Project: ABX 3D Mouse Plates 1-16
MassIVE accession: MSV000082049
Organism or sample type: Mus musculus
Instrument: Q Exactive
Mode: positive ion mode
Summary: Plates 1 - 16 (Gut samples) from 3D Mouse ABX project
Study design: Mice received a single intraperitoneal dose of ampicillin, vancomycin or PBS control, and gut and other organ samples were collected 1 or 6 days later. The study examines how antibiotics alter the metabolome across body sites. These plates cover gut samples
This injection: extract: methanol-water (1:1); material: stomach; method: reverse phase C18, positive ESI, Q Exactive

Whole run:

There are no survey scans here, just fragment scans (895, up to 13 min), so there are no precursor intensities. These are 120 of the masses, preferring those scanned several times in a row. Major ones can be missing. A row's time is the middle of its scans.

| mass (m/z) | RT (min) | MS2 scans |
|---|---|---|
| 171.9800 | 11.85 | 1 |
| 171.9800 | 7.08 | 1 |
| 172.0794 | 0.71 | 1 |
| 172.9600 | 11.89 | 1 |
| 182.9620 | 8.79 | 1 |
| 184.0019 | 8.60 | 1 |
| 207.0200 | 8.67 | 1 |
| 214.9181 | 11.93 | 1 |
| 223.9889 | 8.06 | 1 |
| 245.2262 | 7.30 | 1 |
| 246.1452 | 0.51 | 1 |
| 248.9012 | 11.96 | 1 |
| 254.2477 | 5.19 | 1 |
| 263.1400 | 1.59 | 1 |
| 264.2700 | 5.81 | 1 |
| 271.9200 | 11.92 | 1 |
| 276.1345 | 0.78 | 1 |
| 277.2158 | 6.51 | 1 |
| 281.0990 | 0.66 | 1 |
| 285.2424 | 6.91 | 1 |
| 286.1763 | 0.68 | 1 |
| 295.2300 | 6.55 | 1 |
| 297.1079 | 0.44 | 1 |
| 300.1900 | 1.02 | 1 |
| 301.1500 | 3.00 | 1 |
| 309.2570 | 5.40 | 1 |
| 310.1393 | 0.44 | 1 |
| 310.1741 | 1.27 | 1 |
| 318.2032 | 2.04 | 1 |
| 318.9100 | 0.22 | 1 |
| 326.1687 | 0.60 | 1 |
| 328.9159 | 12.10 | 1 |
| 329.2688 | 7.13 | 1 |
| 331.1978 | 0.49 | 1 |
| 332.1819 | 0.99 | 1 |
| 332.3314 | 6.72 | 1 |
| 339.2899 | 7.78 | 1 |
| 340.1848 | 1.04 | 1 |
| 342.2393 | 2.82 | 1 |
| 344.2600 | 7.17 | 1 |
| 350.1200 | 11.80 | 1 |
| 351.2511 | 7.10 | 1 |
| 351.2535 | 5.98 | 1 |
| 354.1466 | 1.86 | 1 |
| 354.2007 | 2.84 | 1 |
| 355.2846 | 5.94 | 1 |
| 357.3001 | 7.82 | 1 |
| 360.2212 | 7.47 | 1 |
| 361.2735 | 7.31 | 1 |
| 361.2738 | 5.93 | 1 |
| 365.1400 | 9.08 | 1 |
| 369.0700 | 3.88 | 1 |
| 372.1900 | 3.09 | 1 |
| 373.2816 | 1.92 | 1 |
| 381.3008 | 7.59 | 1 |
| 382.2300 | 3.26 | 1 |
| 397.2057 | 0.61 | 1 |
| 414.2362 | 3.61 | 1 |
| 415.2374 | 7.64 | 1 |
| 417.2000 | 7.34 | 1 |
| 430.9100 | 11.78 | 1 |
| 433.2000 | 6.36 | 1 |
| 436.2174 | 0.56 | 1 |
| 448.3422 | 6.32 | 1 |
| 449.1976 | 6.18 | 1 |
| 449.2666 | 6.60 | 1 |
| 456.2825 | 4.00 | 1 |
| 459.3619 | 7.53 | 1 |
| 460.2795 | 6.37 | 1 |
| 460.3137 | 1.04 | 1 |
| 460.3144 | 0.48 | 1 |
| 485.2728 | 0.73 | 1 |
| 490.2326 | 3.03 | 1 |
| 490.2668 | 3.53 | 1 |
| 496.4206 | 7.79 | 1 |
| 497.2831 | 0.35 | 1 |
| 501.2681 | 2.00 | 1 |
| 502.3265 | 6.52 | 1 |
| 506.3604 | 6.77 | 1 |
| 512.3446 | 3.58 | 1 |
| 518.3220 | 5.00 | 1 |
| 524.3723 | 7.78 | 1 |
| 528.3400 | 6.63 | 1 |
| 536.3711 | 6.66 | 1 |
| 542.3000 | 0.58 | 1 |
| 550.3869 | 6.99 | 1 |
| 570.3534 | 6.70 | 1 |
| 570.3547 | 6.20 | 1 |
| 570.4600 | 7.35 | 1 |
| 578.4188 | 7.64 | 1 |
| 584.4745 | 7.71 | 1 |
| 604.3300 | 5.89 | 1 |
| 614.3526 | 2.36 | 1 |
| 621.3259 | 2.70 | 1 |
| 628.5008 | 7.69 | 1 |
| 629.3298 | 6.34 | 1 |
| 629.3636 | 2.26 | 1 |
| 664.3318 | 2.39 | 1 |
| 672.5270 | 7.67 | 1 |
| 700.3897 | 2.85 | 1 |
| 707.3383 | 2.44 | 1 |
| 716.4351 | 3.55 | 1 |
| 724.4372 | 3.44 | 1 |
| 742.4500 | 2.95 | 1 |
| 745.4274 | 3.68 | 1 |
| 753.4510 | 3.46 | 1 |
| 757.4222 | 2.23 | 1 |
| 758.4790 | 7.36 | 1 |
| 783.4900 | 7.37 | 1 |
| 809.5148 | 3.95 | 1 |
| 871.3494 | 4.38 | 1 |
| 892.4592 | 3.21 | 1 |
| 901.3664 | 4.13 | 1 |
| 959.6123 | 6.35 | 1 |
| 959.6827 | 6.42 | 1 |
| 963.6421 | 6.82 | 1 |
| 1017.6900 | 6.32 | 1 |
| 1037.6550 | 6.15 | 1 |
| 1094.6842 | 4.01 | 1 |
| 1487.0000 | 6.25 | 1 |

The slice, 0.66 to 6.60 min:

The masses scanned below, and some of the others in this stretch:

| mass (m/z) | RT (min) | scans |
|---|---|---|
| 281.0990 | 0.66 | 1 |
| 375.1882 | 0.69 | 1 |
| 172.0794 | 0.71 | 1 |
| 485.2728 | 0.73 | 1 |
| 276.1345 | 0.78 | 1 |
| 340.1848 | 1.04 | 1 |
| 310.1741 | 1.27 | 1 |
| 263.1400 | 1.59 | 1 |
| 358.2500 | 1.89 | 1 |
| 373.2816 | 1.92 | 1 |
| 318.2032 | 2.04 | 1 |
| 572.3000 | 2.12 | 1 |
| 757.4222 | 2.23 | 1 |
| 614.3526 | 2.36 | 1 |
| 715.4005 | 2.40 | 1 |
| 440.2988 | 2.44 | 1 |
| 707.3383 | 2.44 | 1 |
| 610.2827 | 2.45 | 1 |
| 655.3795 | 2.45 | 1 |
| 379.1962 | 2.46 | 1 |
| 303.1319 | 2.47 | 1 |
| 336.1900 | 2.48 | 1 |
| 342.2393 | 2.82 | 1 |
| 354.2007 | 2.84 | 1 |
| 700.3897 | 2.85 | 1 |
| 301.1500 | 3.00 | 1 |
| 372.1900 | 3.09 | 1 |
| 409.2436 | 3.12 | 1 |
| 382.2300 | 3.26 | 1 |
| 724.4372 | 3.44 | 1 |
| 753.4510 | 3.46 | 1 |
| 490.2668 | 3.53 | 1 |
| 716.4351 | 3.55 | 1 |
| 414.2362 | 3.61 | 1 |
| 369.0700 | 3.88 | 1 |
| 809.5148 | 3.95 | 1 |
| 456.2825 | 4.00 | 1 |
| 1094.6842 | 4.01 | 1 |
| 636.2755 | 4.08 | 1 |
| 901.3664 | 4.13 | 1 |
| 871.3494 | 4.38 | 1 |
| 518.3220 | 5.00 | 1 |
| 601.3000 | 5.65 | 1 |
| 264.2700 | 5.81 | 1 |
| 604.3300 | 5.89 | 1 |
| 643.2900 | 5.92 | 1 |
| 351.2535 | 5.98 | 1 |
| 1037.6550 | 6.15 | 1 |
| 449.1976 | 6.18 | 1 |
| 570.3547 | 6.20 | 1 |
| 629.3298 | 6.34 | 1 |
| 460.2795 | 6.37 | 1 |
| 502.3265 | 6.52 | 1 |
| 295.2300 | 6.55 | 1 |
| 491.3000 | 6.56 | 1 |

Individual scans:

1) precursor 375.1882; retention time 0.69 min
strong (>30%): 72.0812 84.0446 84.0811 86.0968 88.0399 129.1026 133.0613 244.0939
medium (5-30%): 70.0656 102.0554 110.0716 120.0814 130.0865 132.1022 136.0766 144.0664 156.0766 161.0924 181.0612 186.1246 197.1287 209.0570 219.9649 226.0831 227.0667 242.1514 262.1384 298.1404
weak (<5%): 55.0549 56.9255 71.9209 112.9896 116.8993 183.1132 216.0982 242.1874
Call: C15H27N4O7+; most likely C15H26N4O7 as [M+H]+. No structure assigned. A better scan would help confirm this.
Annotated peaks: m/z 298.1404 C13H20N3O5+ loss of C2H7NO2; m/z 244.0939 C9H14N3O5+; m/z 242.1874 C12H24N3O2+; m/z 227.0667 C9H11N2O5+; m/z 226.0831 C9H12N3O4+; m/z 216.0982 C8H14N3O4+; m/z 197.1287 C10H17N2O2+; m/z 186.1246 C8H16N3O2+; m/z 183.1132 C9H15N2O2+; m/z 181.0612 C8H9N2O3+; m/z 161.0924 C6H13N2O3+; m/z 156.0766 C6H10N3O2+; m/z 144.0664 C6H10NO3+; m/z 136.0766 C8H10NO+; m/z 133.0613 C4H9N2O3+; m/z 132.1022 C6H14NO2+; m/z 130.0865 C6H12NO2+; m/z 129.1026 C6H13N2O+; m/z 120.0814 C8H10N+; m/z 110.0716 C5H8N3+; m/z 102.0554 C4H8NO2+; m/z 88.0399 C3H6NO2+; m/z 86.0968 C5H12N+; m/z 84.0811 C5H10N+; m/z 84.0446 C4H6NO+; m/z 72.0812 C4H10N+; m/z 70.0656 C4H8N+; m/z 55.0549 C4H7+
Structure candidates for C15H26N4O7 [M+H]+, most likely first: Asn-Glu-Ile, CCC(C)C(NC(=O)C(CCC(=O)O)NC(=O)C(N)CC(N)=O)C(=O)O (5%); Asn-Glu-Leu, CC(C)CC(NC(=O)C(CCC(=O)O)NC(=O)C(N)CC(N)=O)C(=O)O (5%); other (90%)

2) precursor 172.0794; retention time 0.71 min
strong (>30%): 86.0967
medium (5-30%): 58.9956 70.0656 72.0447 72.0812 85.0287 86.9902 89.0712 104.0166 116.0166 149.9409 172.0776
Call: C8H14NOS+; most likely C8H13NOS as [M+H]+. No structure assigned.
Annotated peaks: m/z 172.0776 precursor; m/z 116.0166 C4H6NOS+ loss of C4H8; m/z 104.0166 C3H6NOS+ loss of C5H8; m/z 86.9902 C3H3OS+ loss of C5H11N; m/z 86.0967 C5H12N+ loss of C3H2OS; m/z 72.0812 C4H10N+ loss of C4H4OS; m/z 72.0447 C3H6NO+; m/z 70.0656 C4H8N+; m/z 58.9956 C2H3S+

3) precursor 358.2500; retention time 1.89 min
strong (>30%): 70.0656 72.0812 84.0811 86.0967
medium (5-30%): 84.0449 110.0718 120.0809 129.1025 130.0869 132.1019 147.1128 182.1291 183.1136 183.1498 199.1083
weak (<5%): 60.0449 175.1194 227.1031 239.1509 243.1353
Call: Small ions: 147.1128 C6H15N2O2+, 132.1019 C6H14NO2+, 130.0869 C6H12NO2+, 129.1025 C6H13N2O+, 120.0809 C8H10N+, 110.0718 C5H8N3+, 86.0967 C5H12N+, 84.0811 C5H10N+, 84.0449 C4H6NO+, 72.0812 C4H10N+, 70.0656 C4H8N+. Possible markers: 86.0967 (leucine or isoleucine immonium), 84.0811 (lysine or pipecolate immonium), 70.0656 (proline immonium). No formula scored well. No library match.

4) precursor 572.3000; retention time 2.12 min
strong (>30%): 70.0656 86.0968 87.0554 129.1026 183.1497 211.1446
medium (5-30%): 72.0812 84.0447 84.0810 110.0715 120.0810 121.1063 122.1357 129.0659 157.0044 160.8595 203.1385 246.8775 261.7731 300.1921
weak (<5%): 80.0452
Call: Small ions: 129.1026 C6H13N2O+, 129.0659 C5H9N2O2+, 120.0810 C8H10N+, 110.0715 C5H8N3+, 87.0554 C3H7N2O+, 86.0968 C5H12N+, 84.0810 C5H10N+, 84.0447 C4H6NO+, 72.0812 C4H10N+, 70.0656 C4H8N+. Possible markers: 86.0968 (leucine or isoleucine immonium), 84.0810 (lysine or pipecolate immonium), 70.0656 (proline immonium). Ranked ion formulas (unconfirmed): C27H46N3O8S+ 0.12. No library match.

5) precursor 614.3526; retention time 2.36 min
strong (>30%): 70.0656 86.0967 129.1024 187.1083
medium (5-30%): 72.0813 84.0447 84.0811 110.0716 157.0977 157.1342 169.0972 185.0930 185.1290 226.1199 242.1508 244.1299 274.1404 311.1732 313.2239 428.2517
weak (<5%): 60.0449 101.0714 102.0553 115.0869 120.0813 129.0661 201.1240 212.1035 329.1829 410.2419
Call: C27H48N7O9+; most likely C27H47N7O9 as [M+H]+. No structure assigned. Likely class: Polypeptides.
Annotated peaks: m/z 428.2517 C19H34N5O6+; m/z 329.1829 C14H25N4O5+; m/z 313.2239 C15H29N4O3+; m/z 274.1404 C11H20N3O5+; m/z 244.1299 C10H18N3O4+; m/z 242.1508 C11H20N3O3+; m/z 226.1199 C10H16N3O3+; m/z 187.1083 C8H15N2O3+; m/z 185.1290 C9H17N2O2+; m/z 185.0930 C8H13N2O3+; m/z 169.0972 C8H13N2O2+; m/z 157.1342 C8H17N2O+; m/z 157.0977 C7H13N2O2+; m/z 129.1024 C6H13N2O+; m/z 115.0869 C5H11N2O+; m/z 110.0716 C5H8N3+; m/z 102.0553 C4H8NO2+; m/z 86.0967 C5H12N+; m/z 84.0811 C5H10N+; m/z 84.0447 C4H6NO+; m/z 72.0813 C4H10N+; m/z 70.0656 C4H8N+; m/z 60.0449 C2H6NO+
Structure candidates for C27H47N7O9 [M+H]+, most likely first: CC(C)CC(N)C(=O)NC(C)C(=O)NCC(=O)NC(C(=O)NC(CO)C(=O)N1CCCC1C(=O)NC(C)C(=O)O)C(C)C (in silico) (11%); other (89%)

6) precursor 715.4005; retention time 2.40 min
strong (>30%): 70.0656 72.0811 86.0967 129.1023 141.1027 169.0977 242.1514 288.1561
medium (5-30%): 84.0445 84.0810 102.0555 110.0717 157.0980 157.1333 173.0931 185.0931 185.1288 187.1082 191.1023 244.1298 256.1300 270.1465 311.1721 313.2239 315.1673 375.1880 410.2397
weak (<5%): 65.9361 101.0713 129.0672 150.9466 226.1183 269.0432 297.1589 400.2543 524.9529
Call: Best ion formula, uncertain: C31H55N8O11+.
Annotated peaks: m/z 400.2543 C17H38NO9+; m/z 313.2239 C15H29N4O3+; m/z 270.1465 C13H16N7+; m/z 244.1298 C10H18N3O4+; m/z 226.1183 C10H16N3O3+; m/z 191.1023 C7H15N2O4+; m/z 187.1082 C8H15N2O3+; m/z 185.1288 C9H17N2O2+; m/z 185.0931 C8H13N2O3+; m/z 173.0931 C7H13N2O3+; m/z 169.0977 C8H13N2O2+; m/z 157.1333 C8H17N2O+; m/z 157.0980 C7H13N2O2+; m/z 141.1027 C7H13N2O+; m/z 129.1023 C6H13N2O+; m/z 110.0717 C5H8N3+; m/z 102.0555 C4H8NO2+; m/z 101.0713 C4H9N2O+; m/z 86.0967 C5H12N+; m/z 84.0810 C5H10N+; m/z 84.0445 C4H6NO+; m/z 72.0811 C4H10N+; m/z 70.0656 C4H8N+
Structure candidates for C31H54N8O11 [M+H]+, most likely first: CC(C)CC(N)C(=O)NC(C)C(=O)NCC(=O)NC(C(=O)NC(CO)C(=O)N1CCCC1C(=O)NC(C)C(=O)NC(C(=O)O)C(C)O)C(C)C (in silico) (12%); other (88%)

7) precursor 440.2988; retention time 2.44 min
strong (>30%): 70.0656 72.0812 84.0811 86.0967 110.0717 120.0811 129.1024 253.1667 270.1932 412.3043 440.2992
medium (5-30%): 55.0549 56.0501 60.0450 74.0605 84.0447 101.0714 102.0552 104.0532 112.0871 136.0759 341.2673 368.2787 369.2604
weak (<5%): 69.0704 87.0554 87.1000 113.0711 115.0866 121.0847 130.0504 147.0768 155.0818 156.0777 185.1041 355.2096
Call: Mass differences fit CO to 412.3043. Small ions: 136.0759 C8H10NO+, 129.1024 C6H13N2O+, 120.0811 C8H10N+, 112.0871 C5H10N3+, 110.0717 C5H8N3+, 102.0552 C4H8NO2+, 101.0714 C4H9N2O+, 86.0967 C5H12N+, 84.0811 C5H10N+, 84.0447 C4H6NO+, 74.0605 C3H8NO+, 72.0812 C4H10N+, 70.0656 C4H8N+, 60.0450 C2H6NO+, 56.0501 C3H6N+, 55.0549 C4H7+. Possible markers: 136.0759 (tyrosine immonium), 120.0811 (phenylalanine immonium), 110.0717 (histidine immonium). No formula scored well. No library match.

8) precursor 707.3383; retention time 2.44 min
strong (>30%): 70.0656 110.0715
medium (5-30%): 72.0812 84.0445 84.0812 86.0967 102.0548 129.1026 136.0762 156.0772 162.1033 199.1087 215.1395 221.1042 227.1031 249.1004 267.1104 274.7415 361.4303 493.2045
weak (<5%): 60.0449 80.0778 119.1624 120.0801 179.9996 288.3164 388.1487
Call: C31H47N8O11+; most likely C31H46N8O11 as [M+H]+. No structure assigned. A better scan would help confirm this.
Annotated peaks: m/z 493.2045 C21H29N6O8+; m/z 227.1031 C10H15N2O4+; m/z 221.1042 C10H13N4O2+; m/z 215.1395 C10H19N2O3+; m/z 199.1087 C9H15N2O3+; m/z 162.1033 C9H12N3+; m/z 156.0772 C6H10N3O2+; m/z 136.0762 C8H10NO+; m/z 129.1026 C6H13N2O+; m/z 120.0801 C8H10N+; m/z 110.0715 C5H8N3+; m/z 102.0548 C4H8NO2+; m/z 86.0967 C5H12N+; m/z 84.0812 C5H10N+; m/z 84.0445 C4H6NO+; m/z 72.0812 C4H10N+; m/z 70.0656 C4H8N+
Structure candidates for C31H46N8O11 [M+H]+, most likely first: CC(C)C(NC(=O)C1CCCN1C(=O)C(Cc1cnc[nH]1)NC(=O)C(CCC(=O)O)NC(=O)C(CCC(=O)O)NC(=O)C1CCCN1)C(=O)O (in silico) (14%); other (86%)

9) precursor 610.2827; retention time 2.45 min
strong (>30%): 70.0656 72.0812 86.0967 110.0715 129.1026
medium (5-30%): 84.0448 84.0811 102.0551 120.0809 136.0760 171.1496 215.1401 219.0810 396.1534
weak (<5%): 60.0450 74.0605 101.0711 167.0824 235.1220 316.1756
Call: Best ion formula, uncertain: C24H41N7NaO10+. This ion alone may not settle the call.
Annotated peaks: m/z 171.1496 C9H19N2O+; m/z 136.0760 C8H10NO+; m/z 129.1026 C6H13N2O+; m/z 120.0809 C8H10N+; m/z 110.0715 C5H8N3+; m/z 102.0551 C4H8NO2+; m/z 101.0711 C4H9N2O+; m/z 86.0967 C5H12N+; m/z 84.0811 C5H10N+; m/z 84.0448 C4H6NO+; m/z 74.0605 C3H8NO+; m/z 72.0812 C4H10N+; m/z 70.0656 C4H8N+

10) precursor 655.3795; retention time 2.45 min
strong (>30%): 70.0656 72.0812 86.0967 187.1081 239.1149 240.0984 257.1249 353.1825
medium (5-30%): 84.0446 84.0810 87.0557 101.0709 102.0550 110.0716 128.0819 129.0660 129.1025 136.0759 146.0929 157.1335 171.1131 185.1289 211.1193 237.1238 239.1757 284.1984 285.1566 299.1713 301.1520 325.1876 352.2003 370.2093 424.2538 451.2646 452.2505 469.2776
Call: Best ion formula, uncertain: C29H51N8O9+.
Annotated peaks: m/z 469.2776 C21H37N6O6+; m/z 452.2505 C21H34N5O6+; m/z 257.1249 C10H17N4O4+; m/z 240.0984 C10H14N3O4+; m/z 239.1757 C13H23N2O2+; m/z 239.1149 C10H15N4O3+; m/z 237.1238 C12H17N2O3+; m/z 211.1193 C9H15N4O2+; m/z 187.1081 C8H15N2O3+; m/z 185.1289 C9H17N2O2+; m/z 171.1131 C8H15N2O2+; m/z 157.1335 C8H17N2O+; m/z 146.0929 C5H12N3O2+; m/z 136.0759 C8H10NO+; m/z 129.1025 C6H13N2O+; m/z 129.0660 C5H9N2O2+; m/z 128.0819 C5H10N3O+; m/z 110.0716 C5H8N3+; m/z 102.0550 C4H8NO2+; m/z 101.0709 C4H9N2O+; m/z 87.0557 C3H7N2O+; m/z 86.0967 C5H12N+; m/z 84.0810 C5H10N+; m/z 84.0446 C4H6NO+; m/z 72.0812 C4H10N+; m/z 70.0656 C4H8N+

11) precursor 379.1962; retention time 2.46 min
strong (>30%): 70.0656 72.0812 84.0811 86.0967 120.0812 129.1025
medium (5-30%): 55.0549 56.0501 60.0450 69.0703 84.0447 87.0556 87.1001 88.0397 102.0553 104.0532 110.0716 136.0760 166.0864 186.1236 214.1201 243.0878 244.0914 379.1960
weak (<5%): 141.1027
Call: [M+H]+ of C18H26N4O5; a weak lead is Val-Asn-Phe, CC(C)C(N)C(=O)NC(CC(N)=O)C(=O)NC(Cc1ccccc1)C(=O)O or something close to it.
Annotated peaks: m/z 379.1960 precursor; m/z 186.1236 C8H16N3O2+; m/z 166.0864 C9H12NO2+; m/z 141.1027 C7H13N2O+; m/z 136.0760 C8H10NO+; m/z 129.1025 C6H13N2O+; m/z 120.0812 C8H10N+; m/z 110.0716 C5H8N3+; m/z 102.0553 C4H8NO2+; m/z 88.0397 C3H6NO2+; m/z 87.0556 C3H7N2O+; m/z 86.0967 C5H12N+; m/z 84.0811 C5H10N+; m/z 84.0447 C4H6NO+; m/z 72.0812 C4H10N+; m/z 70.0656 C4H8N+; m/z 69.0703 C5H9+; m/z 60.0450 C2H6NO+; m/z 56.0501 C3H6N+; m/z 55.0549 C4H7+

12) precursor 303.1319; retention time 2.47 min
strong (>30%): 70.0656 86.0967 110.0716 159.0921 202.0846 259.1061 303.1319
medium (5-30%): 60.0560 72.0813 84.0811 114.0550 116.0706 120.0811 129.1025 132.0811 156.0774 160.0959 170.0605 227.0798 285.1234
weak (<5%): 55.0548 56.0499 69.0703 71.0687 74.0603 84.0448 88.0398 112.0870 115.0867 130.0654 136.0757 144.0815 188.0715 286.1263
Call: C14H20N2NaO4+; most likely C14H20N2O4 as [M+Na]+. No structure assigned.
Annotated peaks: m/z 303.1319 precursor; m/z 259.1061 C12H16N2NaO3+ loss of C2H4O; m/z 227.0798 C11H12N2NaO2+ loss of C3H8O2; m/z 202.0846 C10H13NNaO2+; m/z 188.0715 C11H10NO2+; m/z 170.0605 C11H8NO+; m/z 159.0921 C10H11N2+; m/z 144.0815 C10H10N+; m/z 136.0757 C8H10NO+; m/z 132.0811 C9H10N+; m/z 130.0654 C9H8N+; m/z 129.1025 C6H13N2O+; m/z 120.0811 C8H10N+; m/z 116.0706 C5H10NO2+; m/z 114.0550 C5H8NO2+; m/z 86.0967 C5H12N+; m/z 84.0811 C5H10N+; m/z 84.0448 C4H6NO+; m/z 74.0603 C3H8NO+; m/z 72.0813 C4H10N+; m/z 70.0656 C4H8N+; m/z 69.0703 C5H9+; m/z 56.0499 C3H6N+
Structure candidates for C14H20N2O4 [M+Na]+, most likely first: COC(=O)C(Cc1ccccc1)NC(=O)C(N)C(C)O (in silico) (17%); other (83%)

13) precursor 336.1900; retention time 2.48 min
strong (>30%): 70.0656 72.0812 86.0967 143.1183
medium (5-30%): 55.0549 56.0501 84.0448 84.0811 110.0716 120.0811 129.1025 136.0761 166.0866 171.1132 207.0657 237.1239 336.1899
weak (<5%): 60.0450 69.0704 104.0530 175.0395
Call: [M+H]+ of C17H25N3O4; a weak lead is Ala-Val-Phe, CC(N)C(=O)NC(C(=O)NC(Cc1ccccc1)C(=O)O)C(C)C or something close to it. Likely class: Polypeptides.
Annotated peaks: m/z 336.1899 precursor; m/z 237.1239 C12H17N2O3+ loss of C5H9NO; m/z 207.0657 C11H11O4+; m/z 171.1132 C8H15N2O2+; m/z 166.0866 C9H12NO2+; m/z 143.1183 C7H15N2O+; m/z 136.0761 C8H10NO+; m/z 129.1025 C6H13N2O+; m/z 120.0811 C8H10N+; m/z 110.0716 C5H8N3+; m/z 86.0967 C5H12N+; m/z 84.0811 C5H10N+; m/z 84.0448 C4H6NO+; m/z 72.0812 C4H10N+; m/z 70.0656 C4H8N+; m/z 56.0501 C3H6N+; m/z 55.0549 C4H7+
Structure candidates for C17H25N3O4 [M+H]+, most likely first: Ala-Val-Phe, CC(N)C(=O)NC(C(=O)NC(Cc1ccccc1)C(=O)O)C(C)C (25%); Val-Ala-Phe, CC(NC(=O)C(N)C(C)C)C(=O)NC(Cc1ccccc1)C(=O)O (7%); other (68%)

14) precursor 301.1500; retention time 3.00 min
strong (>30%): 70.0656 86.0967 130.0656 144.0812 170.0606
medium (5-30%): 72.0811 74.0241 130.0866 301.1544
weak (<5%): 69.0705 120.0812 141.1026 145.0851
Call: Small ions: 144.0812 C10H10N+, 130.0866 C6H12NO2+, 130.0656 C9H8N+, 86.0967 C5H12N+, 74.0241 C2H4NO2+, 72.0811 C4H10N+, 70.0656 C4H8N+. Possible markers: 130.0656 (indole methylene), 86.0967 (leucine or isoleucine immonium), 70.0656 (proline immonium). No formula scored well. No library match.

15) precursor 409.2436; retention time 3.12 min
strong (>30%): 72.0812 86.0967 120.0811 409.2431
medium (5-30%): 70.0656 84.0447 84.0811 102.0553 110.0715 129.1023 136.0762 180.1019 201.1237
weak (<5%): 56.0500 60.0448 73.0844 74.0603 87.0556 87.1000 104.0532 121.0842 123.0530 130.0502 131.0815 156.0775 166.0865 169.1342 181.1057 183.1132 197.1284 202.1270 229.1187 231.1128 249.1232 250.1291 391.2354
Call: Ranked ion formulas (unconfirmed): C20H33N4O5+ 0.54. The first would be C20H32N4O5 as [M+H]+. If C20H33N4O5+: assigned product ions: 249.1232 C13H17N2O3+, 231.1128 C13H15N2O2+, 229.1187 C10H17N2O4+, 201.1237 C9H17N2O3+, 180.1019 C10H14NO2+, 169.1342 C9H17N2O+, 136.0762 C8H10NO+, 131.0815 C5H11N2O2+, 129.1023 C6H13N2O+, 120.0811 C8H10N+, 110.0715 C5H8N3+, 102.0553 C4H8NO2+, 86.0967 C5H12N+, 84.0811 C5H10N+, 84.0447 C4H6NO+, 74.0603 C3H8NO+, 72.0812 C4H10N+, 70.0656 C4H8N+, 60.0448 C2H6NO+, 56.0500 C3H6N+. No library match.

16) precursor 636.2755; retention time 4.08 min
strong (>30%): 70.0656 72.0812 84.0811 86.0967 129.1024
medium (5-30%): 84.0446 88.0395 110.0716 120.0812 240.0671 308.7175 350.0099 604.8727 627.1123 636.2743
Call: Small ions: 129.1024 C6H13N2O+, 120.0812 C8H10N+, 110.0716 C5H8N3+, 88.0395 C3H6NO2+, 86.0967 C5H12N+, 84.0811 C5H10N+, 84.0446 C4H6NO+, 72.0812 C4H10N+, 70.0656 C4H8N+. Possible markers: 120.0812 (phenylalanine immonium), 110.0716 (histidine immonium), 86.0967 (leucine or isoleucine immonium). No formula scored well. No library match.

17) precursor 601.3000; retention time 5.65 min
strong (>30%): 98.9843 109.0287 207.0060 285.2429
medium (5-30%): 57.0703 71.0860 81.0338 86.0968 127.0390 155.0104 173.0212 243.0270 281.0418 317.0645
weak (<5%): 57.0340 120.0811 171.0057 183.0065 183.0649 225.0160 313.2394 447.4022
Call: Tentatively the lipid PI 17:0 (C26H49O13P, [M+H]+).
Annotated peaks: m/z 317.0645 C9H18O10P+; m/z 285.2429 C17H33O3+; m/z 281.0418 C9H14O8P+; m/z 243.0270 C6H12O8P+; m/z 225.0160 C6H10O7P+; m/z 207.0060 C6H8O6P+; m/z 183.0649 C9H11O4+; m/z 173.0212 C3H10O6P+; m/z 171.0057 C3H8O6P+; m/z 155.0104 C3H8O5P+; m/z 127.0390 C6H7O3+; m/z 109.0287 C6H5O2+; m/z 98.9843 H4O4P+; m/z 81.0338 C5H5O+; m/z 71.0860 C5H11+; m/z 57.0703 C4H9+; m/z 57.0340 C3H5O+

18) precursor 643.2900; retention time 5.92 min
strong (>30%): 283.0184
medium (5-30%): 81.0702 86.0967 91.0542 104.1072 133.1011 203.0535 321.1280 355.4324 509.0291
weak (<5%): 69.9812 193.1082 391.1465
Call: Small ions: 133.1011 C10H13+, 104.1072 C5H14NO+, 91.0542 C7H7+, 86.0967 C5H12N+, 81.0702 C6H9+. Possible markers: 104.1072 (choline), 86.0967 (leucine or isoleucine immonium). No formula scored well. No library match.

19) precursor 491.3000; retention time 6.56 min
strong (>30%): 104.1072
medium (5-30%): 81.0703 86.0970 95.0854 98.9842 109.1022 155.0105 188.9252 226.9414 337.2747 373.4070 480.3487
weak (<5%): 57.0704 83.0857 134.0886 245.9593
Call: Small ions: 104.1072 C5H14NO+, 95.0854 C7H11+, 86.0970 C5H12N+, 81.0703 C6H9+. Possible markers: 104.1072 (choline), 86.0970 (leucine or isoleucine immonium). No formula scored well. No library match.

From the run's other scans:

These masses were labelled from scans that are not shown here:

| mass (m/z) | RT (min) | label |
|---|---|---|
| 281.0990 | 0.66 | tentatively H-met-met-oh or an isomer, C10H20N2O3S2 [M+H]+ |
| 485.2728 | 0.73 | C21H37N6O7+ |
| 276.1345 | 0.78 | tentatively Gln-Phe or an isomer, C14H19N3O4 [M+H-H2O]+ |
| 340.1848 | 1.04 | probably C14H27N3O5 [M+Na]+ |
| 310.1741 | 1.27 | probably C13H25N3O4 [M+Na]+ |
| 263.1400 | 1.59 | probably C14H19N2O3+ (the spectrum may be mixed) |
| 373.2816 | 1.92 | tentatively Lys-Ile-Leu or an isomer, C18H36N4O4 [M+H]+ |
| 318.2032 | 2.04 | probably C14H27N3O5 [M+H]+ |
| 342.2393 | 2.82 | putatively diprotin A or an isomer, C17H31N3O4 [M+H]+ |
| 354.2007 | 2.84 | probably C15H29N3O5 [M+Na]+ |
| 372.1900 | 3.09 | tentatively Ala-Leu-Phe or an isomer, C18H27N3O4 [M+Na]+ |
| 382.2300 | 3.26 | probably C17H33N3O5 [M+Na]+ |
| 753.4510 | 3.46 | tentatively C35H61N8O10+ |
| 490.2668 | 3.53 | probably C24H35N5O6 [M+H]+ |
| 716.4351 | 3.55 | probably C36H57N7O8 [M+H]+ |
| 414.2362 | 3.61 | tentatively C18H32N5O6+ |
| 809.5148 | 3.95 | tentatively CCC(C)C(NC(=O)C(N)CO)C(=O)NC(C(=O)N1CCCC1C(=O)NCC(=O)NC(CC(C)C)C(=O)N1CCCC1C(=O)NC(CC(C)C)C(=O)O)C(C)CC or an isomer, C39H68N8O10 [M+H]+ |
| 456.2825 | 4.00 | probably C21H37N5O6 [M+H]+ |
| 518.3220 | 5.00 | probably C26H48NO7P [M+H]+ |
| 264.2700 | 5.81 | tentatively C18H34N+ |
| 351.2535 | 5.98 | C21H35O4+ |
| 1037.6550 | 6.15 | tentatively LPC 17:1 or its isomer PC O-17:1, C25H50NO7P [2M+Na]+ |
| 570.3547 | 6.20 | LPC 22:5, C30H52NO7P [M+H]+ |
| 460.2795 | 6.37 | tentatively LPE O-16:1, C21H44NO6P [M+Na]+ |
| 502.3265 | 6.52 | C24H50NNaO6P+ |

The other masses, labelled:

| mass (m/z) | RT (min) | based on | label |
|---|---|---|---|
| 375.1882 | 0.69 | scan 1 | probably C15H26N4O7 [M+H]+ |
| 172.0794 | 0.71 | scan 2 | probably C8H13NOS [M+H]+ |
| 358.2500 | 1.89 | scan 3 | unknown |
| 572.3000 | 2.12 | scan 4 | unknown |
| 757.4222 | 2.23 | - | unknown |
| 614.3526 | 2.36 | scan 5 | probably C27H47N7O9 [M+H]+ |
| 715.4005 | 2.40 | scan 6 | tentatively C31H55N8O11+ |
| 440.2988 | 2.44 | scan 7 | unknown |
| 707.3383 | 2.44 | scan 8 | probably C31H46N8O11 [M+H]+ |
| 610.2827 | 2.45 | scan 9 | tentatively C24H41N7NaO10+ |
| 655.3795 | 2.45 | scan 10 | tentatively C29H51N8O9+ |
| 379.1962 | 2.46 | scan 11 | tentatively Val-Asn-Phe or an isomer, C18H26N4O5 [M+H]+ |
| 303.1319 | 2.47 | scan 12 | probably C14H20N2O4 [M+Na]+ |
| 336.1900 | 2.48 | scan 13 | tentatively Ala-Val-Phe or an isomer, C17H25N3O4 [M+H]+ |
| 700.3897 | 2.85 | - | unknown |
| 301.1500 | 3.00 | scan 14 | unknown |
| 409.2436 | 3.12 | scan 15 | unknown |
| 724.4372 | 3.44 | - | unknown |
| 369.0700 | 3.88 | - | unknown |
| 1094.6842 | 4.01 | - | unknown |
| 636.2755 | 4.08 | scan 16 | unknown |
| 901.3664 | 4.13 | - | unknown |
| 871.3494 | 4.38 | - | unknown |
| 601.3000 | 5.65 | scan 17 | tentatively PI 17:0, C26H49O13P [M+H]+ |
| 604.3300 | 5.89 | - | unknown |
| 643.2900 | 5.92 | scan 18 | unknown |
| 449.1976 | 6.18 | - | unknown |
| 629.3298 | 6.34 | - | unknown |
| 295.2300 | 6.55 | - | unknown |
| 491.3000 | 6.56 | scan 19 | unknown |